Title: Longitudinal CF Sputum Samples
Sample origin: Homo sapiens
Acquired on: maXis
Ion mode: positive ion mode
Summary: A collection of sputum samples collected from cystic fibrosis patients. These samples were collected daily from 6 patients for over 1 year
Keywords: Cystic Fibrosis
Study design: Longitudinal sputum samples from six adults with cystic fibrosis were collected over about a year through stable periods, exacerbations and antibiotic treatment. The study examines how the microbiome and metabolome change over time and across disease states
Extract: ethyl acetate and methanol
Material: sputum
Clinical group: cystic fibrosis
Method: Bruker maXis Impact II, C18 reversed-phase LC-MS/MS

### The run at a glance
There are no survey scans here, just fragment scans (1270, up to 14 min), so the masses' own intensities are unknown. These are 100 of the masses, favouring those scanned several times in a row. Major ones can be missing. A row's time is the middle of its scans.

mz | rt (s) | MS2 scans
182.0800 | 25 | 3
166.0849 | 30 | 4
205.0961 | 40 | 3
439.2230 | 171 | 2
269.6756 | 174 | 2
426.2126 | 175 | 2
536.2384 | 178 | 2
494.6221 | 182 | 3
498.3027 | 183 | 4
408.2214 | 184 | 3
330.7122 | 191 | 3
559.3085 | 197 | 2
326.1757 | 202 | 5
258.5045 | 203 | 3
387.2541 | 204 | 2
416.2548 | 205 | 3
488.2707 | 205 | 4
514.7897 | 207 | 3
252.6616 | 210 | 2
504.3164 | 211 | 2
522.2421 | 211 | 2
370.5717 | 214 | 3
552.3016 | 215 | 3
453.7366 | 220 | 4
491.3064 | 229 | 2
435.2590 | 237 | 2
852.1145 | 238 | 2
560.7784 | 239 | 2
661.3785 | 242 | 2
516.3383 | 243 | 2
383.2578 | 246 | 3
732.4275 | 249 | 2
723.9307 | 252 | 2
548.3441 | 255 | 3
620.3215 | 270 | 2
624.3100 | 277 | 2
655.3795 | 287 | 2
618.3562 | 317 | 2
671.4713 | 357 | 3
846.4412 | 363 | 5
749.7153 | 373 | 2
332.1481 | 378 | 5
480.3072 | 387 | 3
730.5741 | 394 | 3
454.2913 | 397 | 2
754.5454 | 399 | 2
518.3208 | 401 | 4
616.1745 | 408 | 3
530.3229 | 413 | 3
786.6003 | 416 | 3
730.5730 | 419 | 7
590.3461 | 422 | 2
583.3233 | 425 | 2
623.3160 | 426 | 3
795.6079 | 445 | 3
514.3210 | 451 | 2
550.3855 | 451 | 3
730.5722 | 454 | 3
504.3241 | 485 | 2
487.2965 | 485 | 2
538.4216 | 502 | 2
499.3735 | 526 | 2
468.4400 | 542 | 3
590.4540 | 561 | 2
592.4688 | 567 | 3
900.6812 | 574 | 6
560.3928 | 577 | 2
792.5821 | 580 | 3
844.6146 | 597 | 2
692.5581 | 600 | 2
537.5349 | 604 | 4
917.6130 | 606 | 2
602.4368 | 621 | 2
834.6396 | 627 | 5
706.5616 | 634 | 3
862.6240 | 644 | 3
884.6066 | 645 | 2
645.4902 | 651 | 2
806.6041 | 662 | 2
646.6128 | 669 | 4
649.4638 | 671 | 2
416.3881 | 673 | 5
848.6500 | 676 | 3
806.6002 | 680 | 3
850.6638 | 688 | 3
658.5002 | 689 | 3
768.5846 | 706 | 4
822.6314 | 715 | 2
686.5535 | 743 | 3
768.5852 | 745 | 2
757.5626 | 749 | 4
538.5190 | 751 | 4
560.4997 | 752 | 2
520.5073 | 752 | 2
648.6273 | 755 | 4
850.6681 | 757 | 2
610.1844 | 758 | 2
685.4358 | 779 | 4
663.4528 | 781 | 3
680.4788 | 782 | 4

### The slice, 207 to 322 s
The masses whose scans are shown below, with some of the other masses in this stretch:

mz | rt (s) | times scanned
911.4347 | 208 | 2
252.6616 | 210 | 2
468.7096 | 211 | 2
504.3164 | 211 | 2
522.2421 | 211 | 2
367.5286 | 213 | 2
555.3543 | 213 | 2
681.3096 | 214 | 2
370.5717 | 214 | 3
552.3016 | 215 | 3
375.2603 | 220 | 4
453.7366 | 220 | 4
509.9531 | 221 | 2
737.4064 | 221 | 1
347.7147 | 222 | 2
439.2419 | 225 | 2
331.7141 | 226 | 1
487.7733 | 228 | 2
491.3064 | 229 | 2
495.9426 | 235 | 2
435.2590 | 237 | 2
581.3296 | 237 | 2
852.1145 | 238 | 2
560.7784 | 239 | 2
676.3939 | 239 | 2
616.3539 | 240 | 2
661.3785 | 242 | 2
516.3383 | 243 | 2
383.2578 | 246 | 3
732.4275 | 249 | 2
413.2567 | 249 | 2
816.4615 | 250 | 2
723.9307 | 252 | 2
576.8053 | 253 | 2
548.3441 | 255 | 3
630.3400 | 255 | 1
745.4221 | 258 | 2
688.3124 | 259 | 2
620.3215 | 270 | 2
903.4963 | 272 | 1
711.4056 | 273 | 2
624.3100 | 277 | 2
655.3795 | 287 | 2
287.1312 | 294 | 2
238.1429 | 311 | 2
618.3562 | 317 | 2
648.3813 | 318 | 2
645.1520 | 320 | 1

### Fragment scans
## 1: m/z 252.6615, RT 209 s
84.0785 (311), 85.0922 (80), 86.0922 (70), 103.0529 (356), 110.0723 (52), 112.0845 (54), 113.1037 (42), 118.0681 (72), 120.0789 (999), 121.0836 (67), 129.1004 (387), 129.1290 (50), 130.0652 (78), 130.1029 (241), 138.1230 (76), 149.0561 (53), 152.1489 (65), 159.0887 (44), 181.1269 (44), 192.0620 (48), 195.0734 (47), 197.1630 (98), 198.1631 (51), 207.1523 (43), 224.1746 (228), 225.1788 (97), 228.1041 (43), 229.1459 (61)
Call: No formula scored well. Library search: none.

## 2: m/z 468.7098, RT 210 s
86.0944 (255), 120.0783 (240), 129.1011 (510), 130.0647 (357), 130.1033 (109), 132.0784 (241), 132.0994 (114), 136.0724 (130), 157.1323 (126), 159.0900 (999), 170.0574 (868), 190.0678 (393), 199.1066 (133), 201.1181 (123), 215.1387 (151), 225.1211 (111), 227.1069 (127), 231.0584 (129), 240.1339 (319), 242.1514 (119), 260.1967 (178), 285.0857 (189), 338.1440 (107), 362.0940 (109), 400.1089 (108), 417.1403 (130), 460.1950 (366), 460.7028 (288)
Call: Small ions: 159.0900 C10H11N2+, 130.0647 C9H8N+. Often a marker: 159.0900 (tryptophan immonium), 130.0647 (indole methylene); isomers are possible. No formula scored well. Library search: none.

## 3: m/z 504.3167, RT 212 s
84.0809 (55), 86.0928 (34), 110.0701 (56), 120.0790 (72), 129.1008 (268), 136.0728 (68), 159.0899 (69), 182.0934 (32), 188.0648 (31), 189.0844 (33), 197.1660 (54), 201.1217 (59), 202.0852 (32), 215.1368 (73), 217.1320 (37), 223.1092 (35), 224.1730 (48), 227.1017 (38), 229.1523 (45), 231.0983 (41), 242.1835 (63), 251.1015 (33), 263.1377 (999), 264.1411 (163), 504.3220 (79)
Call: Small ions: 159.0899 C10H11N2+, 110.0701 C5H8N3+, 84.0809 C5H10N+. No formula scored well. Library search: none.

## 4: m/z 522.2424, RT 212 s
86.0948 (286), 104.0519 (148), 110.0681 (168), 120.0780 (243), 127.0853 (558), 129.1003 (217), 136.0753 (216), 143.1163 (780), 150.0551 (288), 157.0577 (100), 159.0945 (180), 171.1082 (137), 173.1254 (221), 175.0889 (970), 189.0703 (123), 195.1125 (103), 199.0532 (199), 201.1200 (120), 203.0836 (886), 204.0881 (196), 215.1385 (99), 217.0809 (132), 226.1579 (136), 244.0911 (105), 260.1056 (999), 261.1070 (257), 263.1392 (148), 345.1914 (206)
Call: Tentative composition C21H40N5O6S2+.
Peak formulas, by exact mass:
  m/z 226.1579 C16H20N+
  m/z 215.1385 C10H19N2O3+
  m/z 195.1125 C10H15N2O2+
  m/z 175.0889 C7H15N2OS+
  m/z 159.0945 C7H15N2S+
  m/z 143.1163 C7H15N2O+
  m/z 136.0753 C8H10NO+
  m/z 127.0853 C6H11N2O+
  m/z 104.0519 C4H10NS+

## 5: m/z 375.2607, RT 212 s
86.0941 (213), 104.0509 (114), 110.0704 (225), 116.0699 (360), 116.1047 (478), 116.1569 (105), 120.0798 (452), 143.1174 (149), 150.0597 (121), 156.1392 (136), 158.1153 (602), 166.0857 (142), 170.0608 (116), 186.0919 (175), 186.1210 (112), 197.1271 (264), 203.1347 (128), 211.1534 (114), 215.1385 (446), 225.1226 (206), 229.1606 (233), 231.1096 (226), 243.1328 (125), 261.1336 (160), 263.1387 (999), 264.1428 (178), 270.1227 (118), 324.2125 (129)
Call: Small ions: 143.1174 C7H15N2O+, 120.0798 C8H10N+, 116.0699 C5H10NO2+, 110.0704 C5H8N3+. Often a marker: 120.0798 (phenylalanine immonium), 110.0704 (histidine immonium); isomers are possible. No formula scored well. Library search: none.

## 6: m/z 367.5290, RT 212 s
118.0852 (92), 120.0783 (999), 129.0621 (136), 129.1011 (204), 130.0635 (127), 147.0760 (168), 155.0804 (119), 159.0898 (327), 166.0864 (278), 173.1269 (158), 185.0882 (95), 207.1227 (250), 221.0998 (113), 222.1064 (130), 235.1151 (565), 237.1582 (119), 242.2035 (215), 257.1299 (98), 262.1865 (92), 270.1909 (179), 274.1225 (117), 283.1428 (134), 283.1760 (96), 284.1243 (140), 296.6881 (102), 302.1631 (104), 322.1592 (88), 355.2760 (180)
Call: Small ions: 159.0898 C10H11N2+, 130.0635 C9H8N+, 118.0852 C5H12NO2+. Often a marker: 159.0898 (tryptophan immonium); isomers are possible. No formula scored well. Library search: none.

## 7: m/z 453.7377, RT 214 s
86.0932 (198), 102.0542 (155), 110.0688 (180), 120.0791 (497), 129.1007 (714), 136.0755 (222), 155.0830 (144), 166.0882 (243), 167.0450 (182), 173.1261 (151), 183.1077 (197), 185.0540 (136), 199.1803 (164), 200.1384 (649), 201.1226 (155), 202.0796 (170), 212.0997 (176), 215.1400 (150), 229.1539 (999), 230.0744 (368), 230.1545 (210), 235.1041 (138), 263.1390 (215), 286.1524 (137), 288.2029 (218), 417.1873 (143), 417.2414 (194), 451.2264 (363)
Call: Small ions: 136.0755 C8H10NO+, 120.0791 C8H10N+, 102.0542 C4H8NO2+. Often a marker: 136.0755 (tyrosine immonium), 120.0791 (phenylalanine immonium); isomers are possible. No formula scored well. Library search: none.

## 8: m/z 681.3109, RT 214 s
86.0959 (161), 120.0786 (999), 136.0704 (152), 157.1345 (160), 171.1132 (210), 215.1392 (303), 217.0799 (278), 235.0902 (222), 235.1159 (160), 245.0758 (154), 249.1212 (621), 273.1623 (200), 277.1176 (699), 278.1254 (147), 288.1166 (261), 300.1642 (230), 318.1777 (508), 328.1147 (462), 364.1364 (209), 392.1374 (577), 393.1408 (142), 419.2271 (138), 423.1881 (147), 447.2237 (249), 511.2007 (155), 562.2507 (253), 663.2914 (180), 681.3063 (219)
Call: Tentative composition C30H45N6O12+.
Peak formulas, by exact mass:
  m/z 681.3063 C30H45N6O12+ (precursor)
  m/z 663.2914 C30H43N6O11+ (H2O lost)
  m/z 511.2007 C22H31N4O10+
  m/z 447.2237 C27H31N2O4+
  m/z 392.1374 C13H22N5O9+
  m/z 328.1147 C18H18NO5+
  m/z 288.1166 C11H18N3O6+
  m/z 273.1623 C21H21+
  m/z 249.1212 C13H17N2O3+
  m/z 235.1159 C10H19O6+
  m/z 235.0902 C8H15N2O6+
  m/z 217.0799 C8H13N2O5+
  m/z 215.1392 C13H17N3+•
  m/z 136.0704 C3H10N3O3+
  m/z 86.0959 C5H12N+

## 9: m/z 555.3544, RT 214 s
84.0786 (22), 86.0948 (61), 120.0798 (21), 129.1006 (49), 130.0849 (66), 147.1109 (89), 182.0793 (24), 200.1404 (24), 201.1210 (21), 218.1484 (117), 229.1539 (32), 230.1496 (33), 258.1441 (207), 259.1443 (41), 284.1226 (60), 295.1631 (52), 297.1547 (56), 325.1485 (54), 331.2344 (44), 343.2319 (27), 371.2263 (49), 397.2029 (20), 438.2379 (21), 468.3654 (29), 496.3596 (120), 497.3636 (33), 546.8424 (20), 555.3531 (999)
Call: Small ions: 147.1109 C6H15N2O2+, 120.0798 C8H10N+. No formula scored well. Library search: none.

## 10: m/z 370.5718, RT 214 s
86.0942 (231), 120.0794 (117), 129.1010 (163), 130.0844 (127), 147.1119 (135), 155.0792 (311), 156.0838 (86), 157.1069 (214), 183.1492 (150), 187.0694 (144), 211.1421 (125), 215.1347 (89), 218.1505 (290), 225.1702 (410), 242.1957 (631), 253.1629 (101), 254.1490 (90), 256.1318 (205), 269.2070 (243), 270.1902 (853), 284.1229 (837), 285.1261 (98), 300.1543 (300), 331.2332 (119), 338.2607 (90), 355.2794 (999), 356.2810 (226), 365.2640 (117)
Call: Small ions: 157.1069 C6H13N4O+, 147.1119 C6H15N2O2+, 120.0794 C8H10N+. No formula scored well. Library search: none.

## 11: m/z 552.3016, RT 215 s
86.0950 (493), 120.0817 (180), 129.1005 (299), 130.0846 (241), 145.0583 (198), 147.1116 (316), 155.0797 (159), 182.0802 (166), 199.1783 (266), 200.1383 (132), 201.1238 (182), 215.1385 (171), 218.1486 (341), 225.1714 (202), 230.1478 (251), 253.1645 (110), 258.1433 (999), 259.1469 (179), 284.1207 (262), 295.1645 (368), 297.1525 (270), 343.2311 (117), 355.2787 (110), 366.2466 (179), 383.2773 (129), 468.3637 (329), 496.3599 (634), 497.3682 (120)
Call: Tentative composition C26H42N5O8+.
Peak formulas, by exact mass:
  m/z 343.2311 C16H31N4O4+
  m/z 295.1645 C15H23N2O4+
  m/z 284.1207 C12H18N3O5+
  m/z 258.1433 C11H20N3O4+
  m/z 253.1645 C12H21N4O2+
  m/z 230.1478 C10H20N3O3+
  m/z 218.1486 C9H20N3O3+
  m/z 215.1385 C10H19N2O3+
  m/z 201.1238 C12H15N3+•
  m/z 200.1383 C9H18N3O2+
  m/z 199.1783 C11H23N2O+
  m/z 182.0802 C9H12NO3+
  m/z 155.0797 C7H11N2O2+
  m/z 147.1116 C6H15N2O2+
  m/z 130.0846 C6H12NO2+
  m/z 129.1005 C6H13N2O+
  m/z 86.0950 C5H12N+

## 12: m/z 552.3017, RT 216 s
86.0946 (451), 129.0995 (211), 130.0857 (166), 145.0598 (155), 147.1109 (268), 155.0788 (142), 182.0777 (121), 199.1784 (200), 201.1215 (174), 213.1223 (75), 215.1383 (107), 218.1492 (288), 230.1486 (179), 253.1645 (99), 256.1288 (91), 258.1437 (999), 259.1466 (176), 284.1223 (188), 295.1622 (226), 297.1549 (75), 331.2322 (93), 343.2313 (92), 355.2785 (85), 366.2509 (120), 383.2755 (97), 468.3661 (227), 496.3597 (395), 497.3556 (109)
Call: Tentative composition C26H42N5O8+.
Peak formulas, by exact mass:
  m/z 383.2755 C22H39O5+
  m/z 366.2509 C23H32N3O+
  m/z 343.2313 C16H31N4O4+
  m/z 331.2322 C15H31N4O4+
  m/z 297.1549 C13H21N4O4+
  m/z 295.1622 C15H23N2O4+
  m/z 284.1223 C12H18N3O5+
  m/z 258.1437 C11H20N3O4+
  m/z 253.1645 C12H21N4O2+
  m/z 230.1486 C10H20N3O3+
  m/z 218.1492 C9H20N3O3+
  m/z 215.1383 C10H19N2O3+
  m/z 213.1223 C10H17N2O3+
  m/z 201.1215 C9H17N2O3+
  m/z 199.1784 C11H23N2O+
  m/z 155.0788 C5H9N5O+•
  m/z 145.0598 C5H9N2O3+
  m/z 130.0857 C6H12NO2+

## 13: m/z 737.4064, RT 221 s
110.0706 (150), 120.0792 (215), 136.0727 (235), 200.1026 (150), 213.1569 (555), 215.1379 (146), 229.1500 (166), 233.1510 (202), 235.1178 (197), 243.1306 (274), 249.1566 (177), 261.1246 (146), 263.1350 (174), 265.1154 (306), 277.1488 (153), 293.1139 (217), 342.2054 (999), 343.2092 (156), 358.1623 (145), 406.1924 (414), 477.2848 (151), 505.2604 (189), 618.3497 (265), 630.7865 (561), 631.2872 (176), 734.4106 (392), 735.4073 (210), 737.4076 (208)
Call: Tentative composition C35H57N6O11+. A better scan would help confirm this.
Peak formulas, by exact mass:
  m/z 737.4076 C35H57N6O11+ (precursor)
  m/z 477.2848 C16H41N6O10+
  m/z 342.2054 C21H28NO3+
  m/z 277.1488 C10H21N4O5+
  m/z 261.1246 C19H17O+
  m/z 243.1306 C9H17N5O3+•
  m/z 235.1178 C11H15N4O2+
  m/z 233.1510 C15H21O2+
  m/z 215.1379 C10H19N2O3+
  m/z 200.1026 C8H14N3O3+
  m/z 120.0792 C8H10N+
  m/z 110.0706 C5H8N3+
Possible structures for C35H56N6O11 [M+H]+ (probability):
  0.04 CCC(C)C(NC(=O)C(CO)NC(=O)C(Cc1ccc(O)cc1)NC(=O)C(CCC(=O)O)NC(=O)C(CC(C)C)NC(=O)C(N)CC(C)C)C(=O)O
  0.03 CCC(C)C(N)C(=O)NC(C(=O)NC(CO)C(=O)NC(Cc1ccc(O)cc1)C(=O)NC(CCC(=O)O)C(=O)NC(CC(C)C)C(=O)O)C(C)CC
  0.03 CC(C)CC(NC(=O)CCC(N)C(=O)O)C(=O)NC(Cc1ccc(O)cc1)C(=O)NC(C(=O)NC(CC(C)C)C(=O)NC(C(=O)O)C(C)O)C(C)C (in silico)
  0.90 not listed

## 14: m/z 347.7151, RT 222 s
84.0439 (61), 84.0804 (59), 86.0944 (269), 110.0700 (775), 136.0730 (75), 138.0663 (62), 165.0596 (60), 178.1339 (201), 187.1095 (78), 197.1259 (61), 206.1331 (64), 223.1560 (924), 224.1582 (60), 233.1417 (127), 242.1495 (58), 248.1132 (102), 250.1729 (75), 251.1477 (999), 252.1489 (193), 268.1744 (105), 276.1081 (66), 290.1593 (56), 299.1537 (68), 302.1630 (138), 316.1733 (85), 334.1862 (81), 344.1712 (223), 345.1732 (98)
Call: Small ions: 110.0700 C5H8N3+, 84.0804 C5H10N+, 84.0439 C4H6NO+. Often a marker: 110.0700 (histidine immonium); isomers are possible. No formula scored well. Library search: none.

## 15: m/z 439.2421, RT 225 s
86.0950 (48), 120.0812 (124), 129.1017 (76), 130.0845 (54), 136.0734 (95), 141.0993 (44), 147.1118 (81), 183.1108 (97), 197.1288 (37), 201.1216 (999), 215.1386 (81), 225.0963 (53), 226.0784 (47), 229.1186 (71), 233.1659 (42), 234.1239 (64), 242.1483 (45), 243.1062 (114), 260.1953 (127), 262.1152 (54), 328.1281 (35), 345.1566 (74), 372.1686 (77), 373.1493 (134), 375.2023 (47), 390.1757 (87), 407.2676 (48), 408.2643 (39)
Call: Tentative composition C22H35N2O7+. A better scan would help confirm this.
Peak formulas, by exact mass:
  m/z 225.0963 C8H17O7+
  m/z 215.1386 C10H19N2O3+
  m/z 201.1216 C9H17N2O3+
  m/z 183.1108 C9H15N2O2+
  m/z 147.1118 C6H15N2O2+
  m/z 130.0845 C6H12NO2+
  m/z 129.1017 C6H13N2O+
  m/z 86.0950 C5H12N+

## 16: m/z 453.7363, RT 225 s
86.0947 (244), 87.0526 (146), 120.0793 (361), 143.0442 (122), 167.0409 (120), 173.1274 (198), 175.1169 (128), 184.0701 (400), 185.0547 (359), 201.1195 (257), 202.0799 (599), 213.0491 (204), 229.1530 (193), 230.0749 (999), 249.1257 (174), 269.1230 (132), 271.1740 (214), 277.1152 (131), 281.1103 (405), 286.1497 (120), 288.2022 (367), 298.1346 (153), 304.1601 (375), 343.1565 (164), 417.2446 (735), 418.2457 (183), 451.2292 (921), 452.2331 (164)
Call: Small ions: 143.0442 C5H7N2O3+, 120.0793 C8H10N+. Often a marker: 120.0793 (phenylalanine immonium); isomers are possible. No formula scored well. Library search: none.

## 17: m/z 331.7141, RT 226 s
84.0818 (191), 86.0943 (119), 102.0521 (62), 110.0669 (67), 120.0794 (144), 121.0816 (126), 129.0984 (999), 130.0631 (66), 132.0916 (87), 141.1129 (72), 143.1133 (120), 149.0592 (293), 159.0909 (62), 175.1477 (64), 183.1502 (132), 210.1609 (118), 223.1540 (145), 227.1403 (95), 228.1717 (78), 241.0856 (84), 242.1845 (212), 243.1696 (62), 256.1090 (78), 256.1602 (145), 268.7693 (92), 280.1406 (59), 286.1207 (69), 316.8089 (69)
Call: Small ions: 120.0794 C8H10N+. No formula scored well. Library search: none.

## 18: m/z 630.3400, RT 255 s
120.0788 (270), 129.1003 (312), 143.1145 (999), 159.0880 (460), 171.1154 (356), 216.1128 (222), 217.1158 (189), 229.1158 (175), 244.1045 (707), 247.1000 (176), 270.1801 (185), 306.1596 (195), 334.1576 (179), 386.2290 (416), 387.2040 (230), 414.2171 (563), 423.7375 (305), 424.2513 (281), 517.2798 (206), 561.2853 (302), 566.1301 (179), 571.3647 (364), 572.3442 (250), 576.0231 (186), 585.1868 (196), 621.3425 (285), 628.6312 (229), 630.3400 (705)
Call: Small ions: 171.1154 C13H15+. No formula scored well. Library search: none.

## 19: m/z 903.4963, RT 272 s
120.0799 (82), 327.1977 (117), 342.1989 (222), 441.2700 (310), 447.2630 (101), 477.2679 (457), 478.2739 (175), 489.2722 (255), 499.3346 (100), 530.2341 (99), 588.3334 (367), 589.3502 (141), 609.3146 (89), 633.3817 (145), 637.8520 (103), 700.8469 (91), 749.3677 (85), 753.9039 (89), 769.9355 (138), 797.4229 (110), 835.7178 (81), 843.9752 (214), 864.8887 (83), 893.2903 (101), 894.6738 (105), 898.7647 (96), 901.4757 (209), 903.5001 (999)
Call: Small ions: 120.0799 C8H10N+. Often a marker: 120.0799 (phenylalanine immonium); isomers are possible. No formula scored well. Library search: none.

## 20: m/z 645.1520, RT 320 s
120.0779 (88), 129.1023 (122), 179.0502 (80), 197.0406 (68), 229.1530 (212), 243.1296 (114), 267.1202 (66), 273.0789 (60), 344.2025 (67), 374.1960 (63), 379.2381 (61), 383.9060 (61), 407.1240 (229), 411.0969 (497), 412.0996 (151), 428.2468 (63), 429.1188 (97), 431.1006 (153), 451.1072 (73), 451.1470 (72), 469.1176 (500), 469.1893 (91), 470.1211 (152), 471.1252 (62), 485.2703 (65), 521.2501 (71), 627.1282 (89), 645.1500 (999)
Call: Precursor loses C6H8O6 to 469.1176. Small ions: 129.1023 C6H13N2O+. No formula scored well. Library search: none.

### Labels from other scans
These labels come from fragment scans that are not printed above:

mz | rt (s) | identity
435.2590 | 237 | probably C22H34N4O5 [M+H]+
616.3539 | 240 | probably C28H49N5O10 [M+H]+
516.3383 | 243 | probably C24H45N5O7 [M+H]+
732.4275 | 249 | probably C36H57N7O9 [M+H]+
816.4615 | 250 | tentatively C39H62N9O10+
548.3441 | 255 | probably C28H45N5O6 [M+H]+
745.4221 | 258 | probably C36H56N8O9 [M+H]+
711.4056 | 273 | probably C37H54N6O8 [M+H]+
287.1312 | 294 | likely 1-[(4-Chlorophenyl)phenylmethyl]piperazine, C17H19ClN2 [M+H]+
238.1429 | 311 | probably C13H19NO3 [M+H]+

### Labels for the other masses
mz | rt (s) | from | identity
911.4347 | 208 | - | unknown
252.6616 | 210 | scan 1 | unknown
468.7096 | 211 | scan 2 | unknown
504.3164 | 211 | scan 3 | unknown
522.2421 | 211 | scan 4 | tentatively C21H40N5O6S2+
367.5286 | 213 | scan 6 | unknown
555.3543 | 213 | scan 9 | unknown
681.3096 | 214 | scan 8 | tentatively C30H45N6O12+
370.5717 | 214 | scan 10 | unknown
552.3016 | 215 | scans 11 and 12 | tentatively C26H42N5O8+
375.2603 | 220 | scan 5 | unknown
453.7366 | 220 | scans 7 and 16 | unknown
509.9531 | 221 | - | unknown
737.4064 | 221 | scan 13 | tentatively C35H57N6O11+
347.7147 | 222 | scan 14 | unknown
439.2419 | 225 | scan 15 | tentatively C22H35N2O7+
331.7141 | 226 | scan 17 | unknown
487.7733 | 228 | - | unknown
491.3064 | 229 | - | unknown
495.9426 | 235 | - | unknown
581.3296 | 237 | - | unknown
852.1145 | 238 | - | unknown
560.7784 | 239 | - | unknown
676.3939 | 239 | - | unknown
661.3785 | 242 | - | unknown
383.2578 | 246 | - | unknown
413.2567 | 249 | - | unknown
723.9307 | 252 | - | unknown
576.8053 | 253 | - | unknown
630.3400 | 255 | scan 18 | unknown
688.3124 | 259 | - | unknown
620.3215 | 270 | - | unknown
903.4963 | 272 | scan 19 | unknown
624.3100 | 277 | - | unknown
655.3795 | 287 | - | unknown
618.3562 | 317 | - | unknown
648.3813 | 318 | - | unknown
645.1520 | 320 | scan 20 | unknown